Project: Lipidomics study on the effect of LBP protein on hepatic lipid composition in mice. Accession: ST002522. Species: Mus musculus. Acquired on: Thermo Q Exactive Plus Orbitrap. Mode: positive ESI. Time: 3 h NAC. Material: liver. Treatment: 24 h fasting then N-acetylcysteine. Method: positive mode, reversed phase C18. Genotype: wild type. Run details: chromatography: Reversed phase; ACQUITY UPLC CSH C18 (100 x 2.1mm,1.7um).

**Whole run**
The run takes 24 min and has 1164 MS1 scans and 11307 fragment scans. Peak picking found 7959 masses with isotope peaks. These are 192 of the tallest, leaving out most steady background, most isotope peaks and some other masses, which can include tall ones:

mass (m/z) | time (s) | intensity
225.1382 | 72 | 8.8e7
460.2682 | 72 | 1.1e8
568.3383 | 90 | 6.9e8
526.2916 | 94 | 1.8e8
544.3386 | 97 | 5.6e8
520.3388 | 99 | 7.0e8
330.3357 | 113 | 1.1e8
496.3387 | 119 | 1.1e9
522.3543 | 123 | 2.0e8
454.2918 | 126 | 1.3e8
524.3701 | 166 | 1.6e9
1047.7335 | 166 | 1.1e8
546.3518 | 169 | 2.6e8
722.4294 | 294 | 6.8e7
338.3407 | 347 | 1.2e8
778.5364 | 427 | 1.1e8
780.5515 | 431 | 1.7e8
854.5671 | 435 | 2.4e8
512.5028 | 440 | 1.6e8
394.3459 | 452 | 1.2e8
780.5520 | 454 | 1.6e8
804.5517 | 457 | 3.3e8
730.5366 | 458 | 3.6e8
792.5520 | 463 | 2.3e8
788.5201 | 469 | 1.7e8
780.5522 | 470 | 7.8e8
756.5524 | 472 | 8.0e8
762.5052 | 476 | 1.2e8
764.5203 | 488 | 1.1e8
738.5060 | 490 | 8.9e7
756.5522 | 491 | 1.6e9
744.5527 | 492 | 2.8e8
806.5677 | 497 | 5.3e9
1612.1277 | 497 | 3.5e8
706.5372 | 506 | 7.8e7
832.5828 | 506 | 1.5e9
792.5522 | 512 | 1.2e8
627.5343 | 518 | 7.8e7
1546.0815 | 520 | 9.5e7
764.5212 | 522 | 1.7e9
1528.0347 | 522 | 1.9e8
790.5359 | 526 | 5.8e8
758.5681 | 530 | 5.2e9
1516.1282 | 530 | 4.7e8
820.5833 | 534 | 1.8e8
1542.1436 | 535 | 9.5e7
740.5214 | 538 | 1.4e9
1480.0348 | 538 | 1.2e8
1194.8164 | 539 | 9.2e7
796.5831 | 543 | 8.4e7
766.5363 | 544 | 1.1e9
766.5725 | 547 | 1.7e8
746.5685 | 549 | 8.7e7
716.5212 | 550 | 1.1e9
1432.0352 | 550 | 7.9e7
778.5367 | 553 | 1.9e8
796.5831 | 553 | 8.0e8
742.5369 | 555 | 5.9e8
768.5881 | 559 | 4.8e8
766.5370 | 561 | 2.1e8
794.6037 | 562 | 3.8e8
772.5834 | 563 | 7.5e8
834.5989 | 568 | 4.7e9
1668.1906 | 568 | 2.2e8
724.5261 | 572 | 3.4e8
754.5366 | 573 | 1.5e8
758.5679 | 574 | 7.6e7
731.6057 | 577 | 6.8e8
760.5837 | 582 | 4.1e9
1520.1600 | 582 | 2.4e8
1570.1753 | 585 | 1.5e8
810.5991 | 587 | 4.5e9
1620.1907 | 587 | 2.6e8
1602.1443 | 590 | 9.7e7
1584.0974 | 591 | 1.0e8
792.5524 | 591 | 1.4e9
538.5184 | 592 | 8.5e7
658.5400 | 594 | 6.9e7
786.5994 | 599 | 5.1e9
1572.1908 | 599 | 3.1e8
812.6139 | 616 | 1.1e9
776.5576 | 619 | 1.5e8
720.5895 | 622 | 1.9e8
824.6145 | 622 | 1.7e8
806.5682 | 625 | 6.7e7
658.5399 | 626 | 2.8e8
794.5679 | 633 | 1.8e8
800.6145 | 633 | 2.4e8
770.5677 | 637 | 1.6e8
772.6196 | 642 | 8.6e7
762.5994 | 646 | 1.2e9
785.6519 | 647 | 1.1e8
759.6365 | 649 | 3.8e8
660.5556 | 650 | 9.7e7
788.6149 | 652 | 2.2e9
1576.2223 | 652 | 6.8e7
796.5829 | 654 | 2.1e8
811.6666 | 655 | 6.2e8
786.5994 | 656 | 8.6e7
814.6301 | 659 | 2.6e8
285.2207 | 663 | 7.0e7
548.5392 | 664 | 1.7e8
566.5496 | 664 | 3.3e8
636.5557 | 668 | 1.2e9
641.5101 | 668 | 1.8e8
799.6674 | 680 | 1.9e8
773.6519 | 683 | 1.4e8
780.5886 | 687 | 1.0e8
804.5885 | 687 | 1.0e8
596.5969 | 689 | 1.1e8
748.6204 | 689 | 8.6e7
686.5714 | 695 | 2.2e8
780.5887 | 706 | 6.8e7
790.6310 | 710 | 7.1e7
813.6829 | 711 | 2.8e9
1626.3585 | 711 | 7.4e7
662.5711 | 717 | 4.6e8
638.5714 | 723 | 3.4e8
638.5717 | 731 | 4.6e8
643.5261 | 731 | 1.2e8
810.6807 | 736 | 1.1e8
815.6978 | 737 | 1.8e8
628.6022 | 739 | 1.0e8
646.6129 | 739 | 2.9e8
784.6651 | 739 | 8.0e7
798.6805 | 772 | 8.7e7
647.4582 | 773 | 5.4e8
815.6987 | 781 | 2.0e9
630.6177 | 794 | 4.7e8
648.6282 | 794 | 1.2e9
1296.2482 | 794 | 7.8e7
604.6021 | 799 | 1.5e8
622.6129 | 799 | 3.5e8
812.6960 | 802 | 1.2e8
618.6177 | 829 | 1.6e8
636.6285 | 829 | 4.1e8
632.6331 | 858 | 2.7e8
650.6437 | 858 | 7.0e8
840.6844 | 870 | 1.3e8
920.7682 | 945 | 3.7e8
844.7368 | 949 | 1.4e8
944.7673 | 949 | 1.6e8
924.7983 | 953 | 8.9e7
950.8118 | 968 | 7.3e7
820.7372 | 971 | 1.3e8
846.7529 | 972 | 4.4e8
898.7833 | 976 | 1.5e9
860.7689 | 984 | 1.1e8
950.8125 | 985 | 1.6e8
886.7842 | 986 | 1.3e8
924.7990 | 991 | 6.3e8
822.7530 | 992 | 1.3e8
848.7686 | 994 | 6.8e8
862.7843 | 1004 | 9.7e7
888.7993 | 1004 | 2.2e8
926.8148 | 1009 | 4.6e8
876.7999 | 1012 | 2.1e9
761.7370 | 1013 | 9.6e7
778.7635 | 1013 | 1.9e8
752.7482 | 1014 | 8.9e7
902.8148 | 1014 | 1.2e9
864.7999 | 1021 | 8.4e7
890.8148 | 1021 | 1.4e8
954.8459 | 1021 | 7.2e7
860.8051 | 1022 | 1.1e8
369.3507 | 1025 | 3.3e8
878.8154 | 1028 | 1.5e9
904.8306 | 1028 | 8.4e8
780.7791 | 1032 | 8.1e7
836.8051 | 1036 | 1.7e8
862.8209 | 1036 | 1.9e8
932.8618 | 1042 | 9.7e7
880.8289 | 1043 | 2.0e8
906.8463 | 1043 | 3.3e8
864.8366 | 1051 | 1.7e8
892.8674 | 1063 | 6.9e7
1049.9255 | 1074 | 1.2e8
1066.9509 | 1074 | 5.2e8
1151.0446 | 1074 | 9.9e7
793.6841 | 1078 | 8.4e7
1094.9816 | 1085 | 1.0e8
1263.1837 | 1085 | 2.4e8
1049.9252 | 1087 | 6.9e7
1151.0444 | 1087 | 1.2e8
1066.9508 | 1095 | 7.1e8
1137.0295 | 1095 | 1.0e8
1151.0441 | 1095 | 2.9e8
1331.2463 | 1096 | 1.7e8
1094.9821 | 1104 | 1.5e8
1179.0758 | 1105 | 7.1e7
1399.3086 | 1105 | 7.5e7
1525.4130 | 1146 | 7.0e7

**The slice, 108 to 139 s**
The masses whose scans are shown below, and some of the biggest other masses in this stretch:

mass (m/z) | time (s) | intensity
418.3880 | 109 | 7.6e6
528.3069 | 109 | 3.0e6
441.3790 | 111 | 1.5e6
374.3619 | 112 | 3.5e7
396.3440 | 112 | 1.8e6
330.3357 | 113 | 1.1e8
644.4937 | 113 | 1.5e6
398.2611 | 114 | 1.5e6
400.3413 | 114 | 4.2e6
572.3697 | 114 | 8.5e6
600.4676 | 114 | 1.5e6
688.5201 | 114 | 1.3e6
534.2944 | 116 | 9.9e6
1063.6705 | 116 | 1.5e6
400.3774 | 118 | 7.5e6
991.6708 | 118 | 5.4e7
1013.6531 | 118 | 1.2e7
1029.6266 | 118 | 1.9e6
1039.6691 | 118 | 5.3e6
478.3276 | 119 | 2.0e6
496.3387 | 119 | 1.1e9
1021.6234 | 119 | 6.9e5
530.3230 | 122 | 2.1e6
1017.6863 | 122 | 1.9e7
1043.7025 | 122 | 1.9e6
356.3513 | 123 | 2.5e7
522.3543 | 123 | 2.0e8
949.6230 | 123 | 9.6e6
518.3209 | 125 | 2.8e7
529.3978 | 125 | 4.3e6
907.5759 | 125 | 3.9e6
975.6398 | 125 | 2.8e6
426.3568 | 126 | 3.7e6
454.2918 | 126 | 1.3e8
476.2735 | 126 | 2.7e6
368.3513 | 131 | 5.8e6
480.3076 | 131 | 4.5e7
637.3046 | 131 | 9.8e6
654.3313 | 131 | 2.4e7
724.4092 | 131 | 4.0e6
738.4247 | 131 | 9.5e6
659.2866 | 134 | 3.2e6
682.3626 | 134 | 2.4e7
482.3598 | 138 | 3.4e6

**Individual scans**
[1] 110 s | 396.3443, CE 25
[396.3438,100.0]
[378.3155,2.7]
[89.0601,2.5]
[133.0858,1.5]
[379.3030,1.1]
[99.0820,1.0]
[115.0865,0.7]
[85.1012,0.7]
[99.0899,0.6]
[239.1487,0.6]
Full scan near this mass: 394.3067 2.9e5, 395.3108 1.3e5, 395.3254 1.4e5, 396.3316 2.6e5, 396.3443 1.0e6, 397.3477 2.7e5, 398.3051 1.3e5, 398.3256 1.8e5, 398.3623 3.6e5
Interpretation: Composition C22H47NNaO3+; not identified further. This ion alone may not settle the call.

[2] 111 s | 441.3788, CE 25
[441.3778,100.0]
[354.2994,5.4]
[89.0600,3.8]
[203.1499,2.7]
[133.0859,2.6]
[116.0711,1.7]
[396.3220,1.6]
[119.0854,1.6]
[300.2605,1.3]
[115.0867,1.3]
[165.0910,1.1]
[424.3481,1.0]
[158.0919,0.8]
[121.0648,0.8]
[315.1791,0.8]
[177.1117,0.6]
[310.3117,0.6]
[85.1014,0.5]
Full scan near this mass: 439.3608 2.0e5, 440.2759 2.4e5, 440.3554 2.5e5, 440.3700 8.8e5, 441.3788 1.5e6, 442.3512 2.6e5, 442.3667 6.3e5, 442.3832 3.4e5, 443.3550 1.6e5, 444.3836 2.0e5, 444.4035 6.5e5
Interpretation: Mass differences fit C2H7N to 396.3220. By mass alone: 119.0854 C9H11+, 116.0711 C5H10NO2+, 115.0867 C5H11N2O+, 89.0600 C4H9O2+, 85.1014 C6H13+.

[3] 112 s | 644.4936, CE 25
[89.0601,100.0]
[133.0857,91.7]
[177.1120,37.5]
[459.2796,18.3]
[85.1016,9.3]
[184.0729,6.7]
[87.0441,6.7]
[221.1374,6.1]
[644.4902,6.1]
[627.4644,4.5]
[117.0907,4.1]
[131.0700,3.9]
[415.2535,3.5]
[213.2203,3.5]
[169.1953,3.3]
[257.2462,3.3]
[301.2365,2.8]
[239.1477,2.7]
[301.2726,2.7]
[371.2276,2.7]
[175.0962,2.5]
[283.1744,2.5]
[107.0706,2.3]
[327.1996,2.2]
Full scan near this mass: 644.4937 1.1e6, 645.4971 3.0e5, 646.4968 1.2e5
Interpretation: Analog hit: Polidocanol | CCCCCCCCCCCCOCCOCCOCCOCCOCCOCCOCCOCCOCCO | [M+NH4]+ | delta +44.0262 | +C2H4O. Formula C32H66O11, [M+NH4]+. Treat the relationship as a lead only.
Fragment ions:
- m/z 644.4902 C32H70NO11+ precursor
- m/z 459.2796 C20H43O11+
- m/z 415.2535 C18H39O10+
- m/z 371.2276 C16H35O9+
- m/z 283.1744 C12H27O7+
- m/z 177.1120 C8H17O4+
- m/z 175.0962 C8H15O4+
- m/z 169.1953 C12H25+
- m/z 133.0857 C6H13O3+
- m/z 131.0700 C6H11O3+
- m/z 117.0907 C6H13O2+
- m/z 107.0706 C4H11O3+
- m/z 89.0601 C4H9O2+
- m/z 87.0441 C4H7O2+
- m/z 85.1016 C6H13+

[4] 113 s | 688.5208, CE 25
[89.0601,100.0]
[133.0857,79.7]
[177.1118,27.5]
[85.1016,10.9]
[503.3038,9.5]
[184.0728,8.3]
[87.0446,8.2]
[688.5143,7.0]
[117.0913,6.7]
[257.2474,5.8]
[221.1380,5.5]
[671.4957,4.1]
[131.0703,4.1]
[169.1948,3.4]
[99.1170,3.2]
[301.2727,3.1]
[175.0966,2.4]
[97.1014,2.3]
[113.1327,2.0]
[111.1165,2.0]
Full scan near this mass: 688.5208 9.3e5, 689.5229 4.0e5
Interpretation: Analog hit: Polidocanol | CCCCCCCCCCCCOCCOCCOCCOCCOCCOCCOCCOCCOCCO | [M+NH4]+ | delta +88.0524 | +C4H8O2. That gives C34H70O12 ([M+NH4]+). Treat the relationship as a lead only.
Fragment ions:
- m/z 688.5143 C34H74NO12+ precursor
- m/z 671.4957 C34H71O12+
- m/z 257.2474 C16H33O2+
- m/z 221.1380 C10H21O5+
- m/z 177.1118 C8H17O4+
- m/z 175.0966 C8H15O4+
- m/z 169.1948 C12H25+
- m/z 133.0857 C6H13O3+
- m/z 131.0703 C6H11O3+
- m/z 117.0913 C6H13O2+
- m/z 113.1327 C8H17+
- m/z 111.1165 C8H15+
- m/z 99.1170 C7H15+
- m/z 97.1014 C7H13+
- m/z 89.0601 C4H9O2+
- m/z 87.0446 C4H7O2+
- m/z 85.1016 C6H13+

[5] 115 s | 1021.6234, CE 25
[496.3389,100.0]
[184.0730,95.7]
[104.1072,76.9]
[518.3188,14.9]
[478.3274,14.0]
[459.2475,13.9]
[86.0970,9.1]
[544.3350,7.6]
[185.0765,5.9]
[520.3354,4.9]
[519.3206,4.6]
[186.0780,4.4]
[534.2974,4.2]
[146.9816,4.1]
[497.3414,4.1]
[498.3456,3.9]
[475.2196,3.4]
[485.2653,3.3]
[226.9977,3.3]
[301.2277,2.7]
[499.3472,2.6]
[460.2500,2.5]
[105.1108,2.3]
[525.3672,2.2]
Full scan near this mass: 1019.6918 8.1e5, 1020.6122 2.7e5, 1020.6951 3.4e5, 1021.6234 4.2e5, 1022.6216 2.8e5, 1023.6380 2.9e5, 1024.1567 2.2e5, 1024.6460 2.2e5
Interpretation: By mass alone: 104.1072 C5H14NO+, 86.0970 C5H12N+.

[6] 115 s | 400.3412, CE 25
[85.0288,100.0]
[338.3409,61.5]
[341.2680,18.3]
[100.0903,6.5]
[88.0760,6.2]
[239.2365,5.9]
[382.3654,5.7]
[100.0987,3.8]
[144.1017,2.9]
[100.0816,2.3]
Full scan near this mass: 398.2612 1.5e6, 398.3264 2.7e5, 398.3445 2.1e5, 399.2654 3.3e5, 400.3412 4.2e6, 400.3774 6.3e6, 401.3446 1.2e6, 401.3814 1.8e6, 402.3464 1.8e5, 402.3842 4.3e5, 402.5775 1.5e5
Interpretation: Composition C23H46NO4+; not identified further. Estimated probability 1.00.
Fragment ions:
- m/z 341.2680 C20H37O4+
- m/z 338.3409 C22H44NO+
- m/z 239.2365 C16H31O+
- m/z 88.0760 C4H10NO+
- m/z 85.0288 C4H5O2+

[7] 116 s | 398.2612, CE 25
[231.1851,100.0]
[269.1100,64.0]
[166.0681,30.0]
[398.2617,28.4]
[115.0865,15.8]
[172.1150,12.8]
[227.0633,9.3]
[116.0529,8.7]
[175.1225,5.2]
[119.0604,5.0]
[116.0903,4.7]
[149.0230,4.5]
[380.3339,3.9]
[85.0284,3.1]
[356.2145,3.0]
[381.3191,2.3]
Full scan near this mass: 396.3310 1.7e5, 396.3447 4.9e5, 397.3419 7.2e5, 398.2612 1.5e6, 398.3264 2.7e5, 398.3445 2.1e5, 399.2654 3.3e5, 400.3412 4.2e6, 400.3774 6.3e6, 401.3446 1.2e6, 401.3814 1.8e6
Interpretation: Tentative composition C24H36N3S+. Estimated probability 0.80.
Fragment ions:
- m/z 398.2617 C24H36N3S+ precursor
- m/z 269.1100 C16H17N2S+
- m/z 231.1851 C15H23N2+
- m/z 227.0633 C13H11N2S+
- m/z 175.1225 C11H15N2+
- m/z 172.1150 C9H18NS+
- m/z 166.0681 C9H12NS+
- m/z 119.0604 C7H7N2+
- m/z 116.0529 C5H10NS+

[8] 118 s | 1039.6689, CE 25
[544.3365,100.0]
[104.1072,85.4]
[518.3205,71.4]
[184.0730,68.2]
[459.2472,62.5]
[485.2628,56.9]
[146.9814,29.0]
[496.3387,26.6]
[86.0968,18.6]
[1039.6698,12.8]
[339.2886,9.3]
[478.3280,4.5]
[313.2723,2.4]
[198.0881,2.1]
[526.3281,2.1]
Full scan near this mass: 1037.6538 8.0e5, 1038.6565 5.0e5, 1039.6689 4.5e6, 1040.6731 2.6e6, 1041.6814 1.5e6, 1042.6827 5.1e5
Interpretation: Composition C52H101N2O14P2+; not identified further. This ion alone may not settle the call. Estimated probability 0.96.
Fragment ions:
- m/z 1039.6698 C52H101N2O14P2+ precursor
- m/z 478.3280 C24H49NO6P+
- m/z 339.2886 C21H39O3+
- m/z 184.0730 C5H15NO4P+
- m/z 104.1072 C5H14NO+
- m/z 86.0968 C5H12N+

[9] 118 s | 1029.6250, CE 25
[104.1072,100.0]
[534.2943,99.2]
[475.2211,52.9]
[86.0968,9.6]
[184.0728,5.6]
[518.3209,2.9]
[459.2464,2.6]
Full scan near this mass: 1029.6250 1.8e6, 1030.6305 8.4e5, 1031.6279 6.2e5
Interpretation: Composition C48H100KN2O14P2+; not identified further. This ion alone may not settle the call. Estimated probability 0.95.
Fragment ions:
- m/z 104.1072 C5H14NO+
- m/z 86.0968 C5H12N+

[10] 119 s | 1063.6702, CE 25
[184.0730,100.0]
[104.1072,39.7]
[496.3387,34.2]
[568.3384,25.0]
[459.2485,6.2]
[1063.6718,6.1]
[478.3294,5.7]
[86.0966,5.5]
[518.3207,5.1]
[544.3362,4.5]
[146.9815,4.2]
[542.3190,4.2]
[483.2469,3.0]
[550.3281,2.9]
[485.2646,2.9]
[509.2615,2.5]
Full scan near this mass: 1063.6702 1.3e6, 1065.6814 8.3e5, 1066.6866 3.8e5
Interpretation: By mass alone: 104.1072 C5H14NO+, 86.0966 C5H12N+.

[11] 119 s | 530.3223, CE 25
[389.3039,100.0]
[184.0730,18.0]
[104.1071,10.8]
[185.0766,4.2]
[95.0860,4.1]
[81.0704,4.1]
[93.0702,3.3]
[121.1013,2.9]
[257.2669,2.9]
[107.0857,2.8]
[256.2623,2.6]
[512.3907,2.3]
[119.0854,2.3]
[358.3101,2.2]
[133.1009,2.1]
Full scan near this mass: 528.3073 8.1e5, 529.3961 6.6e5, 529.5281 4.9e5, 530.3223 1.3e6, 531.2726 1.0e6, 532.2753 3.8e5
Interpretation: Composition C27H49NO7P+; not identified further.

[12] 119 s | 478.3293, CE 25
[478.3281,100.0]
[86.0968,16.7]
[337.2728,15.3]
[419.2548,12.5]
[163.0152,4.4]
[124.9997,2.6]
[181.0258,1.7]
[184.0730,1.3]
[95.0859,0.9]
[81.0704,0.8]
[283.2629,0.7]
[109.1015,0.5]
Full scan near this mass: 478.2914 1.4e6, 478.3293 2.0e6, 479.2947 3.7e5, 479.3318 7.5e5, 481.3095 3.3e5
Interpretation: Composition C24H49NO6P+; not identified further. Possibly formed in the source. Estimated probability 0.98.
Fragment ions:
- m/z 478.3281 C24H49NO6P+ precursor
- m/z 419.2548 C21H40O6P+
- m/z 337.2728 C21H37O3+
- m/z 283.2629 C18H35O2+
- m/z 184.0730 C5H15NO4P+
- m/z 181.0258 C5H10O5P+
- m/z 163.0152 C5H8O4P+
- m/z 124.9997 C2H6O4P+
- m/z 95.0859 C7H11+
- m/z 86.0968 C5H12N+
- m/z 81.0704 C6H9+

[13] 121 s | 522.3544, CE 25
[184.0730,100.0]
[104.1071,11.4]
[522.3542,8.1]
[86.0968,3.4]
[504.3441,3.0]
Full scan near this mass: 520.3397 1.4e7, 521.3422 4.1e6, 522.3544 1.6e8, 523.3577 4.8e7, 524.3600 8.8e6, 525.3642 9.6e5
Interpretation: LPC 18:1, C26H52NO7P, [M+H]+; lysophosphatidylcholine by its class-specific fragments.
Fragment ions:
- m/z 522.3542 C26H53NO7P+ precursor
- m/z 184.0730 C5H15NO4P+
- m/z 104.1071 C5H14NO+

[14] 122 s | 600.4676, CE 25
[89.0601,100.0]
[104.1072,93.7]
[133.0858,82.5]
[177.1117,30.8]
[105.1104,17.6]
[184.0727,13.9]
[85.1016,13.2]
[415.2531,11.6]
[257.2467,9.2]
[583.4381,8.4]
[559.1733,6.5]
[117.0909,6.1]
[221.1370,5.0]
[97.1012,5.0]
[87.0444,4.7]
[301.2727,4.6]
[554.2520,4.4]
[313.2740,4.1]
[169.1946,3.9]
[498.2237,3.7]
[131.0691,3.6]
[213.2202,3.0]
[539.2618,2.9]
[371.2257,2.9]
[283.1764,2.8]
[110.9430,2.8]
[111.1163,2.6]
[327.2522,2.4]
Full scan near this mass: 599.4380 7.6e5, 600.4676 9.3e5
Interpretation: Composition C30H66NO10+; not identified further. Estimated probability 0.99.
Fragment ions:
- m/z 415.2531 C18H39O10+
- m/z 313.2740 C19H37O3+
- m/z 177.1117 C8H17O4+
- m/z 133.0858 C6H13O3+
- m/z 117.0909 C6H13O2+
- m/z 97.1012 C7H13+
- m/z 89.0601 C4H9O2+
- m/z 87.0444 C4H7O2+
- m/z 85.1016 C6H13+

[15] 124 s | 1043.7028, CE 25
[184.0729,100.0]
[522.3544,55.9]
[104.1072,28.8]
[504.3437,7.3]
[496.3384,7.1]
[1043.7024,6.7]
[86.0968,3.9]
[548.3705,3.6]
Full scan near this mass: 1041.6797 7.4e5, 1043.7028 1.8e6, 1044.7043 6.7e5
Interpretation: Comes out with scan 13, and together they fit one molecule, C26H52NO7P, as [M+H]+ there and [2M+H]+ here. So this ion is probably C52H105N2O14P2+.
Fragment ions:
- m/z 1043.7024 C52H105N2O14P2+ precursor
- m/z 504.3437 C26H51NO6P+
- m/z 184.0729 C5H15NO4P+
- m/z 104.1072 C5H14NO+

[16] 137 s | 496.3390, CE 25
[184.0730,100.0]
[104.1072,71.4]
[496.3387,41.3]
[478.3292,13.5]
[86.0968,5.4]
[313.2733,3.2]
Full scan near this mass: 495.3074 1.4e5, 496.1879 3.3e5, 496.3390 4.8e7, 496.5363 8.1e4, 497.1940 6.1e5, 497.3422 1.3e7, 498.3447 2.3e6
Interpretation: [M+H]+ of LPC 16:0, C24H50NO7P (rule-based lipid annotation).
Fragment ions:
- m/z 496.3387 C24H51NO7P+ precursor
- m/z 478.3292 C24H49NO6P+
- m/z 184.0730 C5H15NO4P+
- m/z 104.1072 C5H14NO+
- m/z 86.0968 C5H12N+

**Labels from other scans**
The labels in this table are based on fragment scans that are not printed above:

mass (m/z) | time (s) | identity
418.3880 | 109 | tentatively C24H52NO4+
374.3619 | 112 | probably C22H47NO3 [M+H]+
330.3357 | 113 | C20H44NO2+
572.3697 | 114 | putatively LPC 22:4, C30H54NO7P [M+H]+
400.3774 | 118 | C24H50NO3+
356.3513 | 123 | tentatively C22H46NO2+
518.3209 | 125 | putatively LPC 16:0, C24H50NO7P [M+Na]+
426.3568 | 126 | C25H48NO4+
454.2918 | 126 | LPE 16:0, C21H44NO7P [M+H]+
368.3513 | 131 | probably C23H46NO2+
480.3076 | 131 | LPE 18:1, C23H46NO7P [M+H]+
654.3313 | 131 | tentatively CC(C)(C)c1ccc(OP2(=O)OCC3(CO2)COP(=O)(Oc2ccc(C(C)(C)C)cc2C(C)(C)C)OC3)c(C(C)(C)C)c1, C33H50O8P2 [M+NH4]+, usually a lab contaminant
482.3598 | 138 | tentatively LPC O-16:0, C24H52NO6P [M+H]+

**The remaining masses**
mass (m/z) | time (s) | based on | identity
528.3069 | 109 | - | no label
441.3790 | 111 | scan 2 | no label
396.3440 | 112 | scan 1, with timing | probably [M+Na]+ of the molecule that gives 374.3619 (C22H47NO3)
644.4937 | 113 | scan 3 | probably C32H66O11 [M+NH4]+
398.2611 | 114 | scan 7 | tentatively C24H36N3S+
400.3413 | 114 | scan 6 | C23H46NO4+
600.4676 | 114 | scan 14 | C30H66NO10+
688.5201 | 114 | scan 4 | probably C34H70O12 [M+NH4]+
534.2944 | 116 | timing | probably [M+K]+ of the molecule that gives 496.3387 (LPC 16:0)
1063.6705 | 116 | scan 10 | no label
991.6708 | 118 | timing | probably [2M+H]+ of the molecule that gives 496.3387 (LPC 16:0)
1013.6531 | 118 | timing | probably [2M+Na]+ of the molecule that gives 496.3387 (LPC 16:0)
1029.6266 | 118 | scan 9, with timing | probably [2M+K]+ of the molecule that gives 496.3387 (LPC 16:0)
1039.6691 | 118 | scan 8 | probably C52H101N2O14P2+
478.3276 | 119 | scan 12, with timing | C24H49NO6P+, probably an in-source fragment of the molecule that gives 496.3387 (LPC 16:0)
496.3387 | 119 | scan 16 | LPC 16:0, C24H50NO7P [M+H]+
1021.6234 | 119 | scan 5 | no label
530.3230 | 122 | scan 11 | probably C27H49NO7P+
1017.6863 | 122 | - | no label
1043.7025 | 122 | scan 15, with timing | probably [2M+H]+ of the molecule that gives 522.3543 (LPC 18:1)
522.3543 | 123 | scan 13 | LPC 18:1, C26H52NO7P [M+H]+
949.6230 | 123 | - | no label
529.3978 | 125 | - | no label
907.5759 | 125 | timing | probably [2M+H]+ of the molecule that gives 454.2918 (LPE 16:0)
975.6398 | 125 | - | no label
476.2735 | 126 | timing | probably [M+Na]+ of the molecule that gives 454.2918 (LPE 16:0)
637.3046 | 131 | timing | probably [M+H]+ of the molecule that gives 654.3313 (C33H50O8P2), usually a lab contaminant
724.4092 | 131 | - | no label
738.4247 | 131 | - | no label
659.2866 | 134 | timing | probably [M+Na]+ of the molecule that gives 654.3313 (C33H50O8P2), usually a lab contaminant
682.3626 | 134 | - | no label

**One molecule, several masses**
- At 112 s, 2 masses probably come from one molecule, C22H47NO3: 374.3619 [M+H]+ and 396.3440 [M+Na]+.
- At 119 s, 6 masses probably come from one molecule, LPC 16:0 (C24H50NO7P): 496.3387 [M+H]+, 534.2944 [M+K]+, 991.6708 [2M+H]+, 1013.6531 [2M+Na]+, 1029.6266 [2M+K]+ and 478.3276 fragment.
- At 123 s, 2 masses probably come from one molecule, LPC 18:1 (C26H52NO7P): 522.3543 [M+H]+ and 1043.7025 [2M+H]+.
- At 126 s, 3 masses probably come from one molecule, LPE 16:0 (C21H44NO7P): 454.2918 [M+H]+, 476.2735 [M+Na]+ and 907.5759 [2M+H]+.
- At 131 s, 3 masses probably come from one molecule, tentatively CC(C)(C)c1ccc(OP2(=O)OCC3(CO2)COP(=O)(Oc2ccc(C(C)(C)C)cc2C(C)(C)C)OC3)c(C(C)(C)C)c1 (C33H50O8P2), usually a lab contaminant: 654.3313 [M+NH4]+, 637.3046 [M+H]+ and 659.2866 [M+Na]+.